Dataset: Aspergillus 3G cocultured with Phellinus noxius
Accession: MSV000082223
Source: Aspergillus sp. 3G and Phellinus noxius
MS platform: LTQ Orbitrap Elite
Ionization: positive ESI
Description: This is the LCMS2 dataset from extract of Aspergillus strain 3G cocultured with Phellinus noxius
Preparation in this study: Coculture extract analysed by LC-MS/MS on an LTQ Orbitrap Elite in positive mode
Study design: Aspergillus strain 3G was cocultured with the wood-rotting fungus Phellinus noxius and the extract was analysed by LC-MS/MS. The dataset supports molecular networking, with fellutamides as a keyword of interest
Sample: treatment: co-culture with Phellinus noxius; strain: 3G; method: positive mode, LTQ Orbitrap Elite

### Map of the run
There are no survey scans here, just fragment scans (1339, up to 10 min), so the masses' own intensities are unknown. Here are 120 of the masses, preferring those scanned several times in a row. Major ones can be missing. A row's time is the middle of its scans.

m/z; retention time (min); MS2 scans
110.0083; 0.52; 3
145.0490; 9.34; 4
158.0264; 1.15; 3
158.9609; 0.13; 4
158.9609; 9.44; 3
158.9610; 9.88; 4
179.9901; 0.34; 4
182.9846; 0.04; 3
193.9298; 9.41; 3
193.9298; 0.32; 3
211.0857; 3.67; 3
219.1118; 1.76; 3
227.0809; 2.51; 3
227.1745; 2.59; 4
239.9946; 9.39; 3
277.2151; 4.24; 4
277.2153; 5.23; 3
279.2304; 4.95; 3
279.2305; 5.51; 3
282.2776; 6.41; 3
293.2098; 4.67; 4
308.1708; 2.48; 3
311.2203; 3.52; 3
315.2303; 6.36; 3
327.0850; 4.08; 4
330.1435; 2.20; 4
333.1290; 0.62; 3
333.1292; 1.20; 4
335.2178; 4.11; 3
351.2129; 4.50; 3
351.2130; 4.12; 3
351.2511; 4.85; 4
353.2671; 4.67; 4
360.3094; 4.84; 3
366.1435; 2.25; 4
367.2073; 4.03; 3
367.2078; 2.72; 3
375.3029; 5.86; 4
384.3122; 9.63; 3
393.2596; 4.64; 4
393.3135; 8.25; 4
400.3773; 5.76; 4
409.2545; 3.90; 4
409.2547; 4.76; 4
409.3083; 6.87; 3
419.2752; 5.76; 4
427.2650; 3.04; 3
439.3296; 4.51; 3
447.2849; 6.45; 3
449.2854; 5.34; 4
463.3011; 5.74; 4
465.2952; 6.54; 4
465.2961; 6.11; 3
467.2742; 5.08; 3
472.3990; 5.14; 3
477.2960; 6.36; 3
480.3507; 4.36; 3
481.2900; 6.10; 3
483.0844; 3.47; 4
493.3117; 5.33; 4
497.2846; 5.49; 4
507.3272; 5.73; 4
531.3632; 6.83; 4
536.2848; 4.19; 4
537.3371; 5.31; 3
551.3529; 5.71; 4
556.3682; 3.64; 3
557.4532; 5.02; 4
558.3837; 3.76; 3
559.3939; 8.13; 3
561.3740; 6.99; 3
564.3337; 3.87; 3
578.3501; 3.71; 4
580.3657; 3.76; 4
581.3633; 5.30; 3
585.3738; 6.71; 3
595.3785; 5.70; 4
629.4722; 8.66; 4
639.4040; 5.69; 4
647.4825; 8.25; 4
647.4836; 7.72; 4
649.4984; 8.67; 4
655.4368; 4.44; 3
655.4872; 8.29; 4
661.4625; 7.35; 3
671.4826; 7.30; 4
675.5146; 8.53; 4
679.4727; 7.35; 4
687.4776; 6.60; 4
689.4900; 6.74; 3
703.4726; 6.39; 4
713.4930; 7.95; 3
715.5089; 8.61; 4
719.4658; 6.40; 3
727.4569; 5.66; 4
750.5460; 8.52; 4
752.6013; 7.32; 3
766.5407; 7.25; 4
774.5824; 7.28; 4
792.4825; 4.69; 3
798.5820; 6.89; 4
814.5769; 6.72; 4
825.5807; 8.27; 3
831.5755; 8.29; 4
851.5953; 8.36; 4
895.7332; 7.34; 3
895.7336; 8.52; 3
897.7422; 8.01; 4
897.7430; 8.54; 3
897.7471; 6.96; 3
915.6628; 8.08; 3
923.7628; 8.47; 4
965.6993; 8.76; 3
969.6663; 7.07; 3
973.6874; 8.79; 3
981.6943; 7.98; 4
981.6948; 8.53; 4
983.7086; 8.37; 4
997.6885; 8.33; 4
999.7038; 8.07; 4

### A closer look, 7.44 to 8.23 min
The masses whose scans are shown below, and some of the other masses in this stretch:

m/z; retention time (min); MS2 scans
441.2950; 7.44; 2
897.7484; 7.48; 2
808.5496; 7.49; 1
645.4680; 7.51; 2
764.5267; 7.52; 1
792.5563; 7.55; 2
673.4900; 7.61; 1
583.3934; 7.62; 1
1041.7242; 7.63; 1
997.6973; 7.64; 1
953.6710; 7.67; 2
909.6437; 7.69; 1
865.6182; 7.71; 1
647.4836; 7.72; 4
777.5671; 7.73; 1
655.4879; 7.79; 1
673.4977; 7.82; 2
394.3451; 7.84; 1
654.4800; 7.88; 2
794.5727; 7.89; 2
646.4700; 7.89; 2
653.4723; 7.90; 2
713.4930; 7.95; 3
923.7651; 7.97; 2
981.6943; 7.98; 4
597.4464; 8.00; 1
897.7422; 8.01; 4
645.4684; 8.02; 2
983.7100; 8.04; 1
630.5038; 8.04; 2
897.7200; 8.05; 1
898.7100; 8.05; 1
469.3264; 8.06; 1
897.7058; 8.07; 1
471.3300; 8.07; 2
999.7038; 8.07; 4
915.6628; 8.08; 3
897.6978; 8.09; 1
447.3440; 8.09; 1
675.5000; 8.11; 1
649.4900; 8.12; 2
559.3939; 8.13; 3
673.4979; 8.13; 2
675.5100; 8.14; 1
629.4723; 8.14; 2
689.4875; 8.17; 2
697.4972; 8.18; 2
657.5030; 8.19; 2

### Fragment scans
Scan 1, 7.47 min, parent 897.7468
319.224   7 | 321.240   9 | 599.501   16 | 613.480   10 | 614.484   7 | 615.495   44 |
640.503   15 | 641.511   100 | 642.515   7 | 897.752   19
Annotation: Best ion formula, uncertain: C55H102NaO7+.
Assigned peaks: 319.224 C18H32NaO3+; 321.240 C18H34NaO3+; 613.480 C37H66NaO5+; 640.503 C39H69NaO5+•; 641.511 C39H70NaO5+; 897.752 C55H102NaO7+ precursor

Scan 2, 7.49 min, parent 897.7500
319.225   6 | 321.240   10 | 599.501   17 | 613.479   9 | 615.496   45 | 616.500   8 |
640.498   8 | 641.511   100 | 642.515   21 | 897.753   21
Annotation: Best ion formula, uncertain: C55H102NaO7+.
Assigned peaks: 319.225 C18H32NaO3+; 321.240 C18H34NaO3+; 613.479 C37H66NaO5+; 641.511 C39H70NaO5+; 897.753 C55H102NaO7+ precursor

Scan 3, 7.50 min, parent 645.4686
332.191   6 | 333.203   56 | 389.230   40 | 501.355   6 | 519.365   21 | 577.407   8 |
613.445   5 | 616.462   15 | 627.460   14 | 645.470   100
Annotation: Formula candidates: C37H66NaO7+, score 0.21. Mass differences fit H2O to 627.460, C5H8 to 577.407.

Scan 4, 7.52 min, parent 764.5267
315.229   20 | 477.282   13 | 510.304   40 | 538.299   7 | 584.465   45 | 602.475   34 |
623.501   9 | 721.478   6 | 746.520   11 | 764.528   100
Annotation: Best ion formula, uncertain: C43H74NO10+.
Assigned peaks: 477.282 C27H41O7+; 510.304 C27H44NO8+; 538.299 C28H44NO9+; 584.465 C37H62NO4+; 602.475 C37H64NO5+; 623.501 C41H67O4+; 746.520 C43H72NO9+ loss of H2O; 764.528 C43H74NO10+ precursor

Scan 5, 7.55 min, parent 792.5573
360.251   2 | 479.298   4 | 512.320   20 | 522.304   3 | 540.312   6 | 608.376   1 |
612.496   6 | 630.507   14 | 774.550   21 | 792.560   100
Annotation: Probably HexCer 37:3;O4, C43H79NO10, as [M+Na]+.
Assigned peaks: 360.251 C20H35NNaO3+; 522.304 C26H45NNaO8+; 540.312 C26H47NNaO9+; 608.376 C31H55NNaO9+; 612.496 C37H67NNaO4+; 774.550 C43H77NNaO9+ loss of H2O; 792.560 C43H79NNaO10+ precursor

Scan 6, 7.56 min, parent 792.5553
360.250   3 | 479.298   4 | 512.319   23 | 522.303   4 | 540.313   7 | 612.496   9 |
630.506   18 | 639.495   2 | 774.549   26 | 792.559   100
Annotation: Probably HexCer 37:3;O4, C43H79NO10, as [M+Na]+.
Assigned peaks: 360.250 C20H35NNaO3+; 512.319 C25H47NNaO8+; 522.303 C26H45NNaO8+; 540.313 C26H47NNaO9+; 612.496 C37H67NNaO4+; 630.506 C37H69NNaO5+; 774.549 C43H77NNaO9+ loss of H2O; 792.559 C43H79NNaO10+ precursor

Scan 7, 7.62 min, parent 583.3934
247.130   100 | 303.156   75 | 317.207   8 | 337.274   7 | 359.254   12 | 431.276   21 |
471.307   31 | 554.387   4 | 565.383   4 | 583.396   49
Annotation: Best ion formula, uncertain: C34H56NaO6+.
Assigned peaks: 247.130 C13H20NaO3+; 303.156 C16H24NaO4+; 337.274 C21H37O3+; 359.254 C21H36NaO3+; 431.276 C24H40NaO5+; 471.307 C27H44NaO5+; 583.396 C34H56NaO6+ precursor

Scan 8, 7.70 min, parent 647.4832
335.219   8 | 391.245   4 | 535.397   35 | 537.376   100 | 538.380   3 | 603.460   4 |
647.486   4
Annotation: Formula candidates: C37H68NaO7+, score 0.33.

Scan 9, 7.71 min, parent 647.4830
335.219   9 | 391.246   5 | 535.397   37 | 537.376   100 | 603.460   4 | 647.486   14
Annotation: Formula candidates: C37H68NaO7+, score 0.40.

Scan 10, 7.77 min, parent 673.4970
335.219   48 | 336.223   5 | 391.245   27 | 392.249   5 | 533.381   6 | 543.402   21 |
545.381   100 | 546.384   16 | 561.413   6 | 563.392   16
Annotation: Best ion formula, uncertain: C39H70NaO7+.
Assigned peaks: 335.219 C18H32NaO4+; 391.245 C21H36NaO5+; 543.402 C32H56NaO5+; 545.381 C31H54NaO6+

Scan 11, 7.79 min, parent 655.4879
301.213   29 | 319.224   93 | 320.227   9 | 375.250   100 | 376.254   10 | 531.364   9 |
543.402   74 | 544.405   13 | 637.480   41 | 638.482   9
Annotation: Best ion formula, uncertain: C39H68NaO6+.
Assigned peaks: 301.213 C18H30NaO2+; 319.224 C18H32NaO3+; 375.250 C21H36NaO4+; 531.364 C30H52NaO6+; 543.402 C32H56NaO5+; 637.480 C39H66NaO5+ loss of H2O

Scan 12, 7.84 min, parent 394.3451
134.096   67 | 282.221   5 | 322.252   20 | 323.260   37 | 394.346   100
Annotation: Tentatively DODPA, CC(C)(C)CC(C)(C)c1ccc(Nc2ccc(C(C)(C)CC(C)(C)C)cc2)cc1 (C28H43N, [M+H]+).
Ranked candidates for C28H43N [M+H]+: DODPA, CC(C)(C)CC(C)(C)c1ccc(Nc2ccc(C(C)(C)CC(C)(C)C)cc2)cc1: 70%; CCCCCC(C)(C)c1ccc(Nc2ccc(C(C)(C)CCCCC)cc2)cc1: 12%; CCC(C)(C)C(C)(C)c1ccc(Nc2ccc(C(C)(C)C(C)(C)CC)cc2)cc1: 4%; other: 14%
Assigned peaks: 134.096 C9H12N+; 282.221 C20H28N+; 322.252 C23H32N+ loss of C5H12; 323.260 C23H33N+•; 394.346 C28H44N+ precursor

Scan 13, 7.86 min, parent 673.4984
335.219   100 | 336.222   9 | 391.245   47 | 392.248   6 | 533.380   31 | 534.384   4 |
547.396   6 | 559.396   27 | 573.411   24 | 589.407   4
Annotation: Best ion formula, uncertain: C39H70NaO7+.
Assigned peaks: 335.219 C18H32NaO4+; 391.245 C21H36NaO5+; 533.380 C30H54NaO6+; 547.396 C31H56NaO6+; 559.396 C32H56NaO6+; 573.411 C33H58NaO6+

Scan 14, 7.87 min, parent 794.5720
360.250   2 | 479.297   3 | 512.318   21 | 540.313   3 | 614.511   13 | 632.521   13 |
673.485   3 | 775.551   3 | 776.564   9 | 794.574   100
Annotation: Best ion formula, uncertain: C43H81NNaO10+.
Assigned peaks: 360.250 C20H35NNaO3+; 479.297 C25H44NaO7+; 512.318 C25H47NNaO8+; 540.313 C26H47NNaO9+; 614.511 C37H69NNaO4+; 632.521 C37H71NNaO5+; 673.485 C35H70NaO10+; 776.564 C43H79NNaO9+ loss of H2O; 794.574 C43H81NNaO10+ precursor

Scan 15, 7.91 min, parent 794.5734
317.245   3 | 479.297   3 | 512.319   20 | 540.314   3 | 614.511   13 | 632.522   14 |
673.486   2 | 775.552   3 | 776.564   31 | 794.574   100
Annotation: Best ion formula, uncertain: C43H81NNaO10+.
Assigned peaks: 317.245 C19H34NaO2+; 479.297 C25H44NaO7+; 512.319 C25H47NNaO8+; 540.314 C26H47NNaO9+; 614.511 C37H69NNaO4+; 632.522 C37H71NNaO5+; 776.564 C43H79NNaO9+ loss of H2O; 794.574 C43H81NNaO10+ precursor

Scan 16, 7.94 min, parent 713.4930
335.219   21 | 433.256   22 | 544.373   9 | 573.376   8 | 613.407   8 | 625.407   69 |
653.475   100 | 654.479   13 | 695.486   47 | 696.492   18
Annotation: Best ion formula, uncertain: C41H70NaO8+.
Assigned peaks: 335.219 C18H32NaO4+; 433.256 C23H38NaO6+; 613.407 C35H58NaO7+; 625.407 C36H58NaO7+ loss of C5H12O; 653.475 C39H66NaO6+ loss of C2H4O2; 695.486 C41H68NaO7+ loss of H2O

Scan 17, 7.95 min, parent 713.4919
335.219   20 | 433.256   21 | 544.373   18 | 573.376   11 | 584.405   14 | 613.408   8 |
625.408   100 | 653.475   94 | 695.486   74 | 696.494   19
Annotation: Best ion formula, uncertain: C41H70NaO8+.
Assigned peaks: 335.219 C18H32NaO4+; 433.256 C23H38NaO6+; 584.405 C34H57NaO6+•; 613.408 C35H58NaO7+; 625.408 C36H58NaO7+ loss of C5H12O; 653.475 C39H66NaO6+ loss of C2H4O2; 695.486 C41H68NaO7+ loss of H2O; 696.494 C41H69NaO7+•

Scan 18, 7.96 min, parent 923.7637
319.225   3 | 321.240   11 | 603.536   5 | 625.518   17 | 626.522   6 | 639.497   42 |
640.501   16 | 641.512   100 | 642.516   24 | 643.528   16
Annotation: C57H104NaO7+; most likely C57H104O7 as [M+Na]+. No structure assigned. Likely class: Glycerolipids.
Assigned peaks: 321.240 C18H34NaO3+; 625.518 C41H69O4+; 639.497 C39H68NaO5+

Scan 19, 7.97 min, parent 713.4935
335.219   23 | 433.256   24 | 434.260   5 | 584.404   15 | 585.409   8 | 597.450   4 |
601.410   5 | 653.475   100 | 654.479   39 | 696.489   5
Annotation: C41H70NaO8+; most likely C41H70O8 as [M+Na]+. No structure assigned.
Assigned peaks: 335.219 C18H32NaO4+; 433.256 C23H38NaO6+; 584.404 C34H57NaO6+•; 601.410 C36H57O7+; 653.475 C39H66NaO6+ loss of C2H4O2

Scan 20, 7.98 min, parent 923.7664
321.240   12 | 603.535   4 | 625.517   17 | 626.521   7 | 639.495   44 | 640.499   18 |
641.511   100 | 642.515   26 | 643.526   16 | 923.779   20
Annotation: C57H104NaO7+; most likely C57H104O7 as [M+Na]+. No structure assigned.
Assigned peaks: 321.240 C18H34NaO3+; 603.535 C39H71O4+; 639.495 C39H68NaO5+; 641.511 C39H70NaO5+; 643.526 C39H72NaO5+

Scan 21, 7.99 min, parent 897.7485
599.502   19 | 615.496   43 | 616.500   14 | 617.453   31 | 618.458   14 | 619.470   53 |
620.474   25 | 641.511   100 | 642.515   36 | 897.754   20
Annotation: Best ion formula, uncertain: C55H102NaO7+. This spectrum alone may not be enough to confirm it.

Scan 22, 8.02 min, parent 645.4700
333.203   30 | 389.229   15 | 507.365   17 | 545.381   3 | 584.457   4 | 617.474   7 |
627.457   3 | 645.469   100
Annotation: Best ion formula, uncertain: C37H66NaO7+.
Assigned peaks: 333.203 C18H30NaO4+; 389.229 C21H34NaO5+; 507.365 C28H52NaO6+; 545.381 C31H54NaO6+; 617.474 C36H66NaO6+ loss of CO; 627.457 C37H64NaO6+ loss of H2O; 645.469 C37H66NaO7+ precursor

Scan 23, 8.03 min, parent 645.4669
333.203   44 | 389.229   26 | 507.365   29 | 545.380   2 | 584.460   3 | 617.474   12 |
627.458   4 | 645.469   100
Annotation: Best ion formula, uncertain: C37H66NaO7+.
Assigned peaks: 333.203 C18H30NaO4+; 389.229 C21H34NaO5+; 507.365 C28H52NaO6+; 545.380 C31H54NaO6+; 617.474 C36H66NaO6+ loss of CO; 627.458 C37H64NaO6+ loss of H2O; 645.469 C37H66NaO7+ precursor

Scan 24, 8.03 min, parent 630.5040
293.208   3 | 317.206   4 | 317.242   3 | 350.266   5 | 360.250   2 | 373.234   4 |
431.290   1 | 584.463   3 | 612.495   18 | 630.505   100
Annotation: Best ion formula, uncertain: C37H69NNaO5+.
Assigned peaks: 293.208 C16H30NaO3+; 350.266 C19H37NNaO3+; 360.250 C20H35NNaO3+; 373.234 C21H34NaO4+; 584.463 C35H63NNaO4+ loss of C2H6O; 612.495 C37H67NNaO4+ loss of H2O; 630.505 C37H69NNaO5+ precursor

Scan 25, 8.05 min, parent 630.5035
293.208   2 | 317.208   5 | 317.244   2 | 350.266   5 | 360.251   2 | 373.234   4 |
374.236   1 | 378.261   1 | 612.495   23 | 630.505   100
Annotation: Best ion formula, uncertain: C37H69NNaO5+.
Assigned peaks: 293.208 C16H30NaO3+; 317.208 C18H30NaO3+; 317.244 C19H34NaO2+; 350.266 C19H37NNaO3+; 360.251 C20H35NNaO3+; 373.234 C21H34NaO4+; 612.495 C37H67NNaO4+ loss of H2O; 630.505 C37H69NNaO5+ precursor

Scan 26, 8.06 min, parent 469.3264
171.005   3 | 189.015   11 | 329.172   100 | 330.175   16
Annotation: [M+Na]+ of C28H46O4; a weak lead is Didecyl phthalate, CCCCCCCCCCOC(=O)c1ccccc1C(=O)OCCCCCCCCCC or something close to it.
Ranked candidates for C28H46O4 [M+Na]+: Didecyl phthalate, CCCCCCCCCCOC(=O)c1ccccc1C(=O)OCCCCCCCCCC: 36%; bis(3-ethyl-2-methylheptan-2-yl) benzene-1,2-dicarboxylate, CCCCC(CC)C(C)(C)OC(=O)c1ccccc1C(=O)OC(C)(C)C(CC)CCCC: 9%; bis(2-propylheptyl) benzene-1,2-dicarboxylate, CCCCCC(CCC)COC(=O)c1ccccc1C(=O)OCC(CCC)CCCCC: 6%; bis(5-methyl-2-propan-2-ylhexyl) benzene-1,2-dicarboxylate, CC(C)CCC(COC(=O)c1ccccc1C(=O)OCC(CCC(C)C)C(C)C)C(C)C: 4%; other: 45%
Assigned peaks: 189.015 C8H6NaO4+; 329.172 C18H26NaO4+

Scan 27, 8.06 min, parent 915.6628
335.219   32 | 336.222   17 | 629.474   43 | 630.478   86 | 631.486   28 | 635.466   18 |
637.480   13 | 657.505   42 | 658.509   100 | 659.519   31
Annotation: Composition C56H92NaO8+; not identified further. This ion alone may not settle the call.

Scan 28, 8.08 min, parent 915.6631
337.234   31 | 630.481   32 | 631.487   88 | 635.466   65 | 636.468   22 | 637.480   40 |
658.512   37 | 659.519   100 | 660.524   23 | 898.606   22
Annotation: Best ion formula, uncertain: C56H92NaO8+. This ion alone may not settle the call.

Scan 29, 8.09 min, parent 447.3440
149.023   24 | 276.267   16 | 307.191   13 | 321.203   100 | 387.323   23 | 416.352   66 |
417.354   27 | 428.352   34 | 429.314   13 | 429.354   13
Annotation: Elutes with scan 26, and the two masses fit one molecule, C28H46O4, as [M+Na]+ there and [M+H]+ here. The ion is then C28H47O4+.

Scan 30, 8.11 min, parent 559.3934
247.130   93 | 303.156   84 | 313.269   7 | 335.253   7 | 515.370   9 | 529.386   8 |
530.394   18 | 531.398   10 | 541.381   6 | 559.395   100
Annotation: Best ion formula, uncertain: C32H56NaO6+.
Assigned peaks: 247.130 C13H20NaO3+; 303.156 C16H24NaO4+; 515.370 C30H52NaO5+ loss of C2H4O; 529.386 C31H54NaO5+ loss of CH2O; 530.394 C31H55NaO5+•; 559.395 C32H56NaO6+ precursor

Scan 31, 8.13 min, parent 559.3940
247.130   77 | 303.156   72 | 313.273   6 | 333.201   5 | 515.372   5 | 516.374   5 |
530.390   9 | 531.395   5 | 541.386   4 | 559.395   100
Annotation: Best ion formula, uncertain: C32H56NaO6+.
Assigned peaks: 247.130 C13H20NaO3+; 303.156 C16H24NaO4+; 313.273 C19H37O3+; 541.386 C32H54NaO5+ loss of H2O; 559.395 C32H56NaO6+ precursor

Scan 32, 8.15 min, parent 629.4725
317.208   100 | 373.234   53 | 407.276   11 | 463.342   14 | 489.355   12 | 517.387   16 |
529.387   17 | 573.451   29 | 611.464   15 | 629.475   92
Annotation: C37H66NaO6+; most likely C37H66O6 as [M+Na]+. No structure assigned. Likely class: Glycerolipids.
Assigned peaks: 317.208 C18H30NaO3+; 373.234 C21H34NaO4+; 407.276 C22H40NaO5+; 463.342 C28H47O5+; 489.355 C28H50NaO5+; 529.387 C31H54NaO5+; 573.451 C36H61O5+; 611.464 C37H64NaO5+ loss of H2O; 629.475 C37H66NaO6+ precursor

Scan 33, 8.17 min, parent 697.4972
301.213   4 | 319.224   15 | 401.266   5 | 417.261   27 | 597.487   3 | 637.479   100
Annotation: Best ion formula, uncertain: C41H70NaO7+.
Assigned peaks: 319.224 C18H32NaO3+; 401.266 C23H38NaO4+; 417.261 C23H38NaO5+; 637.479 C39H66NaO5+ loss of C2H4O2

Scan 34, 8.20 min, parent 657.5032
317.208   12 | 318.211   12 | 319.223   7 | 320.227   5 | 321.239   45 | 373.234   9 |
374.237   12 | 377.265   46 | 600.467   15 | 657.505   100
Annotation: Best ion formula, uncertain: C39H70NaO6+.
Assigned peaks: 317.208 C18H30NaO3+; 319.223 C18H32NaO3+; 321.239 C18H34NaO3+; 373.234 C21H34NaO4+; 377.265 C21H38NaO4+; 657.505 C39H70NaO6+ precursor

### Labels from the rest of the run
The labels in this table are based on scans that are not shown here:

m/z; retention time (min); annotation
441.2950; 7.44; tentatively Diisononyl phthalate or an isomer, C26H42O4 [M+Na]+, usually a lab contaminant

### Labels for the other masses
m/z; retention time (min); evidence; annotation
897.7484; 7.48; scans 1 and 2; tentatively C55H102NaO7+
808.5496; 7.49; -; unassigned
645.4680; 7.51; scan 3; unassigned
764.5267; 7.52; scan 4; tentatively C43H74NO10+
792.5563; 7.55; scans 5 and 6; likely HexCer 37:3;O4, C43H79NO10 [M+Na]+
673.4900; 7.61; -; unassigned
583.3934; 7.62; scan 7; tentatively C34H56NaO6+
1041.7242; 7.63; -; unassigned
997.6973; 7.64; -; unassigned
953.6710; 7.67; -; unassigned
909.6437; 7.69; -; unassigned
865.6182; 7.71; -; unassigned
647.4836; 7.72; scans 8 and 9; unassigned
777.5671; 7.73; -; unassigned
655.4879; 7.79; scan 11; tentatively C39H68NaO6+
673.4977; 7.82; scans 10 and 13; tentatively C39H70NaO7+
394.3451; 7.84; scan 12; tentatively DODPA, C28H43N [M+H]+, usually a lab contaminant
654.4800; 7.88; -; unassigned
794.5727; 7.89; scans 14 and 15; tentatively C43H81NNaO10+
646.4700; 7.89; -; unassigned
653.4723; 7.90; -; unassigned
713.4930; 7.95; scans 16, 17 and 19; probably C41H70O8 [M+Na]+
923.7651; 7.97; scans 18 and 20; probably C57H104O7 [M+Na]+
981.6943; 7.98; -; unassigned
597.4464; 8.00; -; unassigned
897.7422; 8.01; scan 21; tentatively C55H102NaO7+
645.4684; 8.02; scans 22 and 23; tentatively C37H66NaO7+
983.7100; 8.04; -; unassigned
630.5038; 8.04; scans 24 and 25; tentatively C37H69NNaO5+
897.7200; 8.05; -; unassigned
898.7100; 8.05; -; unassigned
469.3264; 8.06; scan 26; tentatively Didecyl phthalate or an isomer, C28H46O4 [M+Na]+, usually a lab contaminant
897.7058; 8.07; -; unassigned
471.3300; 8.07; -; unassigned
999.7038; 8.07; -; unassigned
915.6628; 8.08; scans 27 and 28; probably C56H92NaO8+
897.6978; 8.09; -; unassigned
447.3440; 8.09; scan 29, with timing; probably [M+H]+ of the molecule that gives 469.3264 (tentatively Didecyl phthalate or an isomer), usually a lab contaminant
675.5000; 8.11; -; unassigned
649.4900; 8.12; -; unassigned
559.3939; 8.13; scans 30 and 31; tentatively C32H56NaO6+
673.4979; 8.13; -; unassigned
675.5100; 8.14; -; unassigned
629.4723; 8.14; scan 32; probably C37H66O6 [M+Na]+
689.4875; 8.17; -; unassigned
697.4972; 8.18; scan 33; tentatively C41H70NaO7+
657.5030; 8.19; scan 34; tentatively C39H70NaO6+

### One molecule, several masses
- At 8.06 min, 2 masses probably come from one molecule, tentatively Didecyl phthalate or an isomer (C28H46O4), usually a lab contaminant: 469.3264 [M+Na]+ and 447.3440 [M+H]+.